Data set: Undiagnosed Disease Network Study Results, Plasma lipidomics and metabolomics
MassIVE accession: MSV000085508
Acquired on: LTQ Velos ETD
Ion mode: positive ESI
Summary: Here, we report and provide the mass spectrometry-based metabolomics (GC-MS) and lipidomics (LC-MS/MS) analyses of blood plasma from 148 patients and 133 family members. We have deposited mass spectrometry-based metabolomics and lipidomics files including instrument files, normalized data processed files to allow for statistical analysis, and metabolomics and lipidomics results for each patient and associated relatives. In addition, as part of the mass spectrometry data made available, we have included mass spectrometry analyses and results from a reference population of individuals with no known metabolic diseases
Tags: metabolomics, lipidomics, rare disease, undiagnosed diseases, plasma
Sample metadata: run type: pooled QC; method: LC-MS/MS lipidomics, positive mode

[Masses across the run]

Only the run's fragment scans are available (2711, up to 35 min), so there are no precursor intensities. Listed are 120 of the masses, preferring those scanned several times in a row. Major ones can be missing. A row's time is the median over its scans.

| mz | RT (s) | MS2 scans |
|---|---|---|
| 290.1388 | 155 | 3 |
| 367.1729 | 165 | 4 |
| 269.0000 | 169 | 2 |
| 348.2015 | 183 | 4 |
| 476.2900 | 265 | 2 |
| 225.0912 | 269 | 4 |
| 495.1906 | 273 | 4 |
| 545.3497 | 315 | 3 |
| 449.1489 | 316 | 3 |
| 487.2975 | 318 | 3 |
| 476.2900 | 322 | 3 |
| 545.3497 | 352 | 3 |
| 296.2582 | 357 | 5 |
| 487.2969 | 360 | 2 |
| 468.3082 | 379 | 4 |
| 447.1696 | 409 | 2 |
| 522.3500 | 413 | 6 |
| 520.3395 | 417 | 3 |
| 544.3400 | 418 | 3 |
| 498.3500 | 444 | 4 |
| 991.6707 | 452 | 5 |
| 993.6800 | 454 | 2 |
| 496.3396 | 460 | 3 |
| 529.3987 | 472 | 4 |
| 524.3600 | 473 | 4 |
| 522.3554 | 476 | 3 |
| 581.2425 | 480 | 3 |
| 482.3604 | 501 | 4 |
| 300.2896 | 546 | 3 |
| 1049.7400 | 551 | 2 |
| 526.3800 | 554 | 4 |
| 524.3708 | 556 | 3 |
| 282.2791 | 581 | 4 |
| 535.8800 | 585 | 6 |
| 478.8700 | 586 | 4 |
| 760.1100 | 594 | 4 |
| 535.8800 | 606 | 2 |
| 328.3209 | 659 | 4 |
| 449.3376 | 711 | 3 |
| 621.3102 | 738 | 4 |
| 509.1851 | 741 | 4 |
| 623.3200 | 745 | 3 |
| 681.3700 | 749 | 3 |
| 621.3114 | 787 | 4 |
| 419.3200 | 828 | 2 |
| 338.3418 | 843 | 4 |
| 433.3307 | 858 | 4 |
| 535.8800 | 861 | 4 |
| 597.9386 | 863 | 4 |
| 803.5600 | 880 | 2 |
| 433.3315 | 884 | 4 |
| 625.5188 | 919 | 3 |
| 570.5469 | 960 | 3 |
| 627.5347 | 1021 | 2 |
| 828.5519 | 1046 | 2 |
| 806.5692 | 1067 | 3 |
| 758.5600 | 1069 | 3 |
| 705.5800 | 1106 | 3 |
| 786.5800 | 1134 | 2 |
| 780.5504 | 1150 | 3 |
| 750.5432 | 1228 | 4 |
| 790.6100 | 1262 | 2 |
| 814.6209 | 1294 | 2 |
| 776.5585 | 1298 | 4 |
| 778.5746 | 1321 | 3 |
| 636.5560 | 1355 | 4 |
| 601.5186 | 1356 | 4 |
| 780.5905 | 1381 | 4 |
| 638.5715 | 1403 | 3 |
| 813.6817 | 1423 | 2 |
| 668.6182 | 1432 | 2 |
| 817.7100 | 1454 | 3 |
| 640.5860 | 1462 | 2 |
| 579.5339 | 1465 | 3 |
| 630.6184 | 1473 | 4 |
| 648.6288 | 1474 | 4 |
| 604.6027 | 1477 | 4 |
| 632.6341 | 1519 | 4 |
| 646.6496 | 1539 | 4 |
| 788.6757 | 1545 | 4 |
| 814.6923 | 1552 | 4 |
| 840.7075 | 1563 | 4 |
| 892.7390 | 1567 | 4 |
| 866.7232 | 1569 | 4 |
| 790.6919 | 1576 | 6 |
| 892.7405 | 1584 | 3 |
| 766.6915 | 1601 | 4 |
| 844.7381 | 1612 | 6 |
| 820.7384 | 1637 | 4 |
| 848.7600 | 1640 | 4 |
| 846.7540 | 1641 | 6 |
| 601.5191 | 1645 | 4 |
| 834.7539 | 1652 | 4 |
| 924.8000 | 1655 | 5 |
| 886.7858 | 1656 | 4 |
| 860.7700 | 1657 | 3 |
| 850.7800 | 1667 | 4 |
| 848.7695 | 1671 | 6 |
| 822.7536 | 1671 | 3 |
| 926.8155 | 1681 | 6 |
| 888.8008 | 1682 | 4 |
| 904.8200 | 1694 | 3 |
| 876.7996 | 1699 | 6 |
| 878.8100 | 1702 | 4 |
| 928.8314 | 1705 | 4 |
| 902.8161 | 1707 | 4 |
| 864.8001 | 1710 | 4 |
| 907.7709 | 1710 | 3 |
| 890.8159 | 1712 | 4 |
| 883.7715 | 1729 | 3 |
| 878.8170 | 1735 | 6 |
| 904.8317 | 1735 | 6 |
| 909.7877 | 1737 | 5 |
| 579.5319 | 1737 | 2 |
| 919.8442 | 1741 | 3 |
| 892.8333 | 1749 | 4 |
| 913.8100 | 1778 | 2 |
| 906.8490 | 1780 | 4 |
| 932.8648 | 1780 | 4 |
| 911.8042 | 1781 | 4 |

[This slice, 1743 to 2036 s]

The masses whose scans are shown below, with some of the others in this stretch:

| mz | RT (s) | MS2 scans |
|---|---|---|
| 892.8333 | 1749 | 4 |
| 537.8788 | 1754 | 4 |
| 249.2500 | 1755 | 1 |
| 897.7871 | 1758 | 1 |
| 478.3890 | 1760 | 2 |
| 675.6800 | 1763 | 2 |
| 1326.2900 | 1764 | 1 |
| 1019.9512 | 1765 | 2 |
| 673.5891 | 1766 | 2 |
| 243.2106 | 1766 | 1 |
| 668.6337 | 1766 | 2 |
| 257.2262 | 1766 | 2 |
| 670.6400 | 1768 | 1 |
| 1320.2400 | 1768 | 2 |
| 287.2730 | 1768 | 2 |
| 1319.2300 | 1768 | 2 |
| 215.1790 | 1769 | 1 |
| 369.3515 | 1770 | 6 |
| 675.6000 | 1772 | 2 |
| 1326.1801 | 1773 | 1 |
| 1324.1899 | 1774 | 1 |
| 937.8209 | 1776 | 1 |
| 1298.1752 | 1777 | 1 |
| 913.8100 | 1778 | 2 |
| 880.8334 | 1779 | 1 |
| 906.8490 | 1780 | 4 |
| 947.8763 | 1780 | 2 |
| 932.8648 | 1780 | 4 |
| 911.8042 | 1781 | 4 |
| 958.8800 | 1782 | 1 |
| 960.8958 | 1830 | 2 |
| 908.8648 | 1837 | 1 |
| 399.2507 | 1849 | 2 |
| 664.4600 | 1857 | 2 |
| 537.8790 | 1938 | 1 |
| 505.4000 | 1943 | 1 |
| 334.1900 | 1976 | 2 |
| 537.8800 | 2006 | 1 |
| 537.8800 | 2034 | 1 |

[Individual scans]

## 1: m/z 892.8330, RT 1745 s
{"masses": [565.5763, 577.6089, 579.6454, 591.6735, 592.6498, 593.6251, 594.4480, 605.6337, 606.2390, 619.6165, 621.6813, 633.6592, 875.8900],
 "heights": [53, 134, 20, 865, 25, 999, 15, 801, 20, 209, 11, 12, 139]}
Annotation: Ion formula C56H110NO6+; adduct and structure open. A better scan would help confirm this.

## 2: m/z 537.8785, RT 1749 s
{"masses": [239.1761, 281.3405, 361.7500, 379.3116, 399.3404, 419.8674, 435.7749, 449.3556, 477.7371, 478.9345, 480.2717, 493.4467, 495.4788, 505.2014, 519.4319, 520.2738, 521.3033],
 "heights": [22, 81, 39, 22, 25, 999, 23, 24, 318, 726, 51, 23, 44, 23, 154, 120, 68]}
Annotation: Likely inorganic or metal-containing ion. (p = 0.80)

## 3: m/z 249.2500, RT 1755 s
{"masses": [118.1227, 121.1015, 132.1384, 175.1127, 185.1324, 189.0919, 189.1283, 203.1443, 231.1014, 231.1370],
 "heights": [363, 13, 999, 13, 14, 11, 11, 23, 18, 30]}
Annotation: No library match. No confident formula.

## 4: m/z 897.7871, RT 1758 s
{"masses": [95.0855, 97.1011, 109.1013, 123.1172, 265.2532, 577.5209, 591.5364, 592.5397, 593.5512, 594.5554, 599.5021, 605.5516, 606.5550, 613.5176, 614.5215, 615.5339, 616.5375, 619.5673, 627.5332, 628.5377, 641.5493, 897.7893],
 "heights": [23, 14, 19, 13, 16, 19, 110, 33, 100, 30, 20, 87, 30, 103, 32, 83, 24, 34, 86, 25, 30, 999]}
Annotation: Ion C56H106NaO6+, likely [M+Na]+ of C56H106O6; structure open. (p = 0.82). Likely class: Glycerolipids.
Peak assignments:
- m/z 897.7893 C56H106NaO6+ precursor
- m/z 641.5493 C40H74NaO4+
- m/z 627.5332 C39H72NaO4+
- m/z 619.5673 C40H75O4+
- m/z 613.5176 C38H70NaO4+
- m/z 605.5516 C39H73O4+
- m/z 599.5021 C37H68NaO4+
- m/z 593.5512 C38H73O4+
- m/z 591.5364 C38H71O4+
- m/z 577.5209 C37H69O4+
- m/z 265.2532 C18H33O+
- m/z 123.1172 C9H15+
- m/z 109.1013 C8H13+
- m/z 97.1011 C7H13+
- m/z 95.0855 C7H11+

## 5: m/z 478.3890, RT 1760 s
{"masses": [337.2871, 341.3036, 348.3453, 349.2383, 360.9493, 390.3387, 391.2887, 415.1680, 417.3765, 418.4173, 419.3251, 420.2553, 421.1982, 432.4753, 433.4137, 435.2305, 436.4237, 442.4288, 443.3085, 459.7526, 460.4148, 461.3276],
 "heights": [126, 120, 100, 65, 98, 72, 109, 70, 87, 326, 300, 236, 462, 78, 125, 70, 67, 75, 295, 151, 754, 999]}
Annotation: Best ion formula, uncertain: C29H52NO4+.

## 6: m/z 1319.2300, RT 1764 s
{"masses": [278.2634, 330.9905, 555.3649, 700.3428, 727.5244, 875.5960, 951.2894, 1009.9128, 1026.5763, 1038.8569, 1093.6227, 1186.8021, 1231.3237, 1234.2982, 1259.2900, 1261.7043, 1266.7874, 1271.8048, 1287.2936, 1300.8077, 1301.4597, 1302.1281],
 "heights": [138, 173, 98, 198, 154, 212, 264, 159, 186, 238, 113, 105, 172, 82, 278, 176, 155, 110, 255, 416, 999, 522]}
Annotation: Best ion formula, uncertain: C90H160NO4+. Another ion of the same compound would help confirm this.

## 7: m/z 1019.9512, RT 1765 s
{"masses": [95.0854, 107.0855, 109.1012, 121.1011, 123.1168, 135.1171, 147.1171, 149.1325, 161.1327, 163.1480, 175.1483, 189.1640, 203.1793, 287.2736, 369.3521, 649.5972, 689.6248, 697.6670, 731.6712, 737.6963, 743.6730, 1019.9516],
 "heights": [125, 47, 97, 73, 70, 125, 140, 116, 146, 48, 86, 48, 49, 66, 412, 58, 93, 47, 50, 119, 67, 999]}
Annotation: Ion C72H123O2+, likely [M+H]+ of C72H122O2; structure open. A better scan would help confirm this. (p = 0.71).
Peak assignments:
- m/z 1019.9516 C72H123O2+ precursor
- m/z 743.6730 C52H87O2+
- m/z 737.6963 C54H89+
- m/z 731.6712 C51H87O2+
- m/z 697.6670 C51H85+
- m/z 689.6248 C48H81O2+
- m/z 369.3521 C27H45+
- m/z 287.2736 C21H35+
- m/z 203.1793 C15H23+
- m/z 189.1640 C14H21+
- m/z 175.1483 C13H19+
- m/z 163.1480 C12H19+
- m/z 161.1327 C12H17+
- m/z 149.1325 C11H17+
- m/z 147.1171 C11H15+
- m/z 135.1171 C10H15+
- m/z 123.1168 C9H15+
- m/z 121.1011 C9H13+
- m/z 109.1012 C8H13+
- m/z 107.0855 C8H11+
- m/z 95.0854 C7H11+
Candidates for C72H122O2 [M+H]+, with the chance of each:
- CC(C)CCCC(C)C1CCC2C3CC=C4CC(CCCCCCCCC=CCCCCCCCC(=O)OC5CCC6(C)C(=CCC7C6CCC6(C)C(C(C)CCCC(C)C)CCC76)C5)CCC4(C)C3CCC12C: 25%
- something else: 75%

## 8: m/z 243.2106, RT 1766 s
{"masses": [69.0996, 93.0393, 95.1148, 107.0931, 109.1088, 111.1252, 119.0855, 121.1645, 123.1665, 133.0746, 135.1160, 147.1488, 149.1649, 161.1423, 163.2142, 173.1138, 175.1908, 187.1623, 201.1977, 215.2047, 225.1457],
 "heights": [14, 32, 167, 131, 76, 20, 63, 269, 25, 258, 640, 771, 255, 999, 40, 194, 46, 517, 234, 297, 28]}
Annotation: Ion formula C18H27+; adduct and structure open. A better scan would help confirm this. Much of the strong signal is not assigned to this ion.

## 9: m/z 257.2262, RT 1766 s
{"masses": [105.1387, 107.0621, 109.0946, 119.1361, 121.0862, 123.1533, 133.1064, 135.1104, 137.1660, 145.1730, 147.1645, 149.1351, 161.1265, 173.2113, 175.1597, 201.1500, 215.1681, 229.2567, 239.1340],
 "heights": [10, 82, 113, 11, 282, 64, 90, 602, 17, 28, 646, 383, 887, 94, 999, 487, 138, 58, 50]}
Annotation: Ion formula C19H29+; adduct and structure open. A better scan would help confirm this. Much of the strong signal is not assigned to this ion.

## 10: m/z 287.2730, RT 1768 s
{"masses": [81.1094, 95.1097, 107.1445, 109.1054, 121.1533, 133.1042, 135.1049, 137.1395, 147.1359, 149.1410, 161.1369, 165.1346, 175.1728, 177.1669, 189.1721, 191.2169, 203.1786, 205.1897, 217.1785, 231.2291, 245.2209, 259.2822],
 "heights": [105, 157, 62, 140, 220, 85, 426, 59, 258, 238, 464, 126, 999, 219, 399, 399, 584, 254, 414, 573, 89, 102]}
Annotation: Ion formula C21H35+; adduct and structure open. A better scan would help confirm this. Much of the strong signal is not assigned to this ion.

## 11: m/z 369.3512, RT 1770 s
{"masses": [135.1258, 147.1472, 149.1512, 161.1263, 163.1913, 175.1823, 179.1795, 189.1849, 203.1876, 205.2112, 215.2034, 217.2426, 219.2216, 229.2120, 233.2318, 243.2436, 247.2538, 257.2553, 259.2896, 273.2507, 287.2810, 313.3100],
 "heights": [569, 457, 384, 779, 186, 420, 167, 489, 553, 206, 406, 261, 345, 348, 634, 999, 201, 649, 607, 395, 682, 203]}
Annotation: Best ion formula, uncertain: C27H45+. A better scan would help confirm this. Much of the strong signal is not assigned to this ion.

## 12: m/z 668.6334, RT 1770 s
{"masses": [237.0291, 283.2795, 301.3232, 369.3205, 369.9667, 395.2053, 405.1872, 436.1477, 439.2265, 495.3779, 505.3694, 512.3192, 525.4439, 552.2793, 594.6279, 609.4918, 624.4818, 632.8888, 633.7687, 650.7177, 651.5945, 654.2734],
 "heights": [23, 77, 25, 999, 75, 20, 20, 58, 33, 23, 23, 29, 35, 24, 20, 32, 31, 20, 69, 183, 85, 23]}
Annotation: Best ion formula, uncertain: C45H82NO2+. A better scan would help confirm this. Much of the strong signal is not assigned to this ion.

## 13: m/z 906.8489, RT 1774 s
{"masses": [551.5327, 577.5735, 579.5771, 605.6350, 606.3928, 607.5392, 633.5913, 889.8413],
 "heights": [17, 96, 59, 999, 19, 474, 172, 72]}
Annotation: Best ion formula, uncertain: C57H112NO6+. A better scan would help confirm this.

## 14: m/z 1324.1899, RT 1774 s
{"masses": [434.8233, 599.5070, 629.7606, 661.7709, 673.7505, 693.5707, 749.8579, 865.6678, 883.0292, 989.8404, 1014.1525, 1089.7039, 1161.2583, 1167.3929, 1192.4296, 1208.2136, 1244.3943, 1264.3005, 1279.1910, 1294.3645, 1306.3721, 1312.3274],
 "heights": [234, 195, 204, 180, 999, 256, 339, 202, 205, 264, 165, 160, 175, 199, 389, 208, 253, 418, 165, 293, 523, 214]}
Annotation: Best ion formula, uncertain: C90H156NaO4+. Another ion of the same compound would help confirm this.

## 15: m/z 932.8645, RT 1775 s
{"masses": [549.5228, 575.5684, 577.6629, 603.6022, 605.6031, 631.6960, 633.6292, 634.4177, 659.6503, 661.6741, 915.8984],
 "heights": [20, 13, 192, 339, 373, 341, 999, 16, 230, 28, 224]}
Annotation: Ion formula C59H114NO6+; adduct and structure open. A better scan would help confirm this.

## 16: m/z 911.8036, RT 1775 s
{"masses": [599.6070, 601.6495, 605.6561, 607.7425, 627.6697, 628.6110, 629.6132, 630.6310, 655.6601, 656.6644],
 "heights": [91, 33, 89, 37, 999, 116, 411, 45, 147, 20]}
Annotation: Ion formula C57H108NaO6+; adduct and structure open. A better scan would help confirm this.

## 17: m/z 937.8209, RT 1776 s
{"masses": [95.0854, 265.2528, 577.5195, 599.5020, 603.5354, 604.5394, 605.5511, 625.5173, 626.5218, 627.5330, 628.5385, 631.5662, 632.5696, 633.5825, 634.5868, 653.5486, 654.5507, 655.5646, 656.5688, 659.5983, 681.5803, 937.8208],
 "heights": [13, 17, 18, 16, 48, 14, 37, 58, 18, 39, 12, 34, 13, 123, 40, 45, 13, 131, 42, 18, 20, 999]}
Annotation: Ion C59H110NaO6+, likely [M+Na]+ of C59H110O6; structure open. (p = 0.93).
Peak assignments:
- m/z 937.8208 C59H110NaO6+ precursor
- m/z 681.5803 C43H78NaO4+
- m/z 659.5983 C43H79O4+
- m/z 653.5486 C41H74NaO4+
- m/z 633.5825 C41H77O4+
- m/z 625.5173 C39H70NaO4+
- m/z 605.5511 C39H73O4+
- m/z 603.5354 C39H71O4+
- m/z 577.5195 C37H69O4+
- m/z 265.2528 C18H33O+
- m/z 95.0854 C7H11+

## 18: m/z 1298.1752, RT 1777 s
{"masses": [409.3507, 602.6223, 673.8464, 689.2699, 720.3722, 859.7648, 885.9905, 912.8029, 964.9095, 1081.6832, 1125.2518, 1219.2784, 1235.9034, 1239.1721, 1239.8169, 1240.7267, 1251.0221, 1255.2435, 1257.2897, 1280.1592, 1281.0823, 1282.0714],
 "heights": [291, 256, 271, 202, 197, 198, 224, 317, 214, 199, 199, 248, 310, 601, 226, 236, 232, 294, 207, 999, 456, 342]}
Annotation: Best ion formula, uncertain: C90H153O4+. Another ion of the same compound would help confirm this.

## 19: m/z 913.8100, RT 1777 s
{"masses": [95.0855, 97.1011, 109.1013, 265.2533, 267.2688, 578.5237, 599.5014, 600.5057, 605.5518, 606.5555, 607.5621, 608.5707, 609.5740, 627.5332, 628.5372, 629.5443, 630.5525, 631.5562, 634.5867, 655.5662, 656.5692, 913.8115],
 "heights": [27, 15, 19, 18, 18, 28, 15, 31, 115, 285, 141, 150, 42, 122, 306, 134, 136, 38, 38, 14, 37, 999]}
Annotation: Best ion formula, uncertain: C57H108NaO6+. The selected precursor is its M+2 isotope peak.

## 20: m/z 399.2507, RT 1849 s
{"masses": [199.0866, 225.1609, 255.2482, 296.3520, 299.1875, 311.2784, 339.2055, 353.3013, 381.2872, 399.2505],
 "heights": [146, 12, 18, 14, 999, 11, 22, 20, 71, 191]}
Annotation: Ion formula C18H40O7P+; adduct and structure open. A better scan would help confirm this.

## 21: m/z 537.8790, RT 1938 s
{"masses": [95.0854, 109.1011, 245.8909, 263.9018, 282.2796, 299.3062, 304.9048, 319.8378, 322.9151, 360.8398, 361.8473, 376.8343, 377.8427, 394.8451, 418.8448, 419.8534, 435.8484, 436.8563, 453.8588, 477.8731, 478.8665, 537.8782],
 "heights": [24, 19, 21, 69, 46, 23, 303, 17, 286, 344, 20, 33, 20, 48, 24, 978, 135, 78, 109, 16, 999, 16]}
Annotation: Likely inorganic or metal-containing ion. (p = 0.80)

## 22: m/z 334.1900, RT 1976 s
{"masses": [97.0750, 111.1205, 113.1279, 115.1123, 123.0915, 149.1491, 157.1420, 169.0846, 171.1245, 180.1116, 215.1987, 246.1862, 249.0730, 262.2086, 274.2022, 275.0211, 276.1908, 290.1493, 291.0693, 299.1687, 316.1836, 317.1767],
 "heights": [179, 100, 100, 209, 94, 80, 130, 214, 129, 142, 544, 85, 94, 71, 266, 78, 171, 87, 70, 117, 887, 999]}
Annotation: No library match. No confident formula. Fragments with one fitting formula: 123.0915 C7H11N2+, 115.1123 C7H15O+.

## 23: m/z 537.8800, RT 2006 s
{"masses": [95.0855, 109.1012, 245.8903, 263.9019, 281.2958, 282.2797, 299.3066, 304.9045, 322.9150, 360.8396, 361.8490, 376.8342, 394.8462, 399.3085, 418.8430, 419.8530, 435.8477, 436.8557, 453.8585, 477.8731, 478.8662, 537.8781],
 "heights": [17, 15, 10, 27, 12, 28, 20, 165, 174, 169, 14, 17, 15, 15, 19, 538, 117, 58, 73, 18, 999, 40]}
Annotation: Likely inorganic or metal-containing ion. (p = 0.80)

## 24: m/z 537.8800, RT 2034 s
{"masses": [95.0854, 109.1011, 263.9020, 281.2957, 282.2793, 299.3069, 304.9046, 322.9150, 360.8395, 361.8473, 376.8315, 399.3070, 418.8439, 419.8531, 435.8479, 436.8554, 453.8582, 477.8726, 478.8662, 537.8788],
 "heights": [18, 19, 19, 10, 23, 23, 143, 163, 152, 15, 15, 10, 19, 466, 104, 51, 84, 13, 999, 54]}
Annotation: Likely inorganic or metal-containing ion. (p = 0.80)

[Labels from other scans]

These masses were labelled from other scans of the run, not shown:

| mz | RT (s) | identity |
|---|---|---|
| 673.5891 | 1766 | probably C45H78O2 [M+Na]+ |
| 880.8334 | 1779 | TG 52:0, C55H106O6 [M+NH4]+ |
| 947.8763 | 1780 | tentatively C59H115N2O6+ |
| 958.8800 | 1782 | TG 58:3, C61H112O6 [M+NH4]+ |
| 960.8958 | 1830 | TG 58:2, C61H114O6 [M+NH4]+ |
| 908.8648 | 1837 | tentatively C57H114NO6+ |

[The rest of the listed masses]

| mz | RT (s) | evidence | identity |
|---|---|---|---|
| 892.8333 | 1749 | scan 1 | probably C56H110NO6+ |
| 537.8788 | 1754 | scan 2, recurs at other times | probably an inorganic or metal-containing ion (perhaps background, or a peak's tail) |
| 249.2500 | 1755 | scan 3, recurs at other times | unassigned (perhaps background, or a peak's tail) |
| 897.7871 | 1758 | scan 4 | probably C56H106O6 [M+Na]+ |
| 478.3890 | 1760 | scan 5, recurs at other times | tentatively C29H52NO4+ (perhaps background, or a peak's tail) |
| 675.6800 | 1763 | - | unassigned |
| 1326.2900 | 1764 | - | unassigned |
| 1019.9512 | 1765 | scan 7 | probably C72H122O2 [M+H]+ |
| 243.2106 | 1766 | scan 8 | probably C18H27+ (the spectrum may be mixed) |
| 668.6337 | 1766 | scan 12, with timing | probably [M+NH4]+ of the molecule that gives 673.5891 (C45H78O2) |
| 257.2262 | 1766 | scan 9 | probably C19H29+ (the spectrum may be mixed) |
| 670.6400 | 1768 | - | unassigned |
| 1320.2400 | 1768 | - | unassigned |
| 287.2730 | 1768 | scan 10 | probably C21H35+ (the spectrum may be mixed) |
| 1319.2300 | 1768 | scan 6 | tentatively C90H160NO4+ |
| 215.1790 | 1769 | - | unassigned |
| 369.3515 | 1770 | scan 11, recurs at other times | tentatively C27H45+ (the spectrum may be mixed) (perhaps background, or a peak's tail) |
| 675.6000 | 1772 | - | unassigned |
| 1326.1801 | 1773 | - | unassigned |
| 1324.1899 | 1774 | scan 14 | tentatively C90H156NaO4+ |
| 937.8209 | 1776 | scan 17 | probably C59H110O6 [M+Na]+ |
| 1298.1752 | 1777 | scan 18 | tentatively C90H153O4+ |
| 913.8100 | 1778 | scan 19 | perhaps an isotope peak of C57H108NaO6+ |
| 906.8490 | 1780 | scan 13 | tentatively C57H112NO6+ |
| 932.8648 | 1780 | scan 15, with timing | probably [M+NH4]+ of the molecule that gives 937.8209 (C59H110O6) |
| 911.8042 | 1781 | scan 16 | probably C57H108NaO6+ |
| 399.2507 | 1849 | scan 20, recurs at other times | probably C18H40O7P+ (perhaps background, or a peak's tail) |
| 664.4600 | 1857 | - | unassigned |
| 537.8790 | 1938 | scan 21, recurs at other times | probably an inorganic or metal-containing ion (perhaps background, or a peak's tail) |
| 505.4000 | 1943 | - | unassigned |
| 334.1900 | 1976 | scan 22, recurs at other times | unassigned (perhaps background, or a peak's tail) |
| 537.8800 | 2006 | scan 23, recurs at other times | probably an inorganic or metal-containing ion (perhaps background, or a peak's tail) |
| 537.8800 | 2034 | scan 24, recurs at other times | probably an inorganic or metal-containing ion (perhaps background, or a peak's tail) |

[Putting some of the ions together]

- At 1766 s, 2 masses probably come from one molecule, C45H78O2: 673.5891 [M+Na]+ and 668.6337 [M+NH4]+.
- At 1776 s, 2 masses probably come from one molecule, C59H110O6: 937.8209 [M+Na]+ and 932.8648 [M+NH4]+.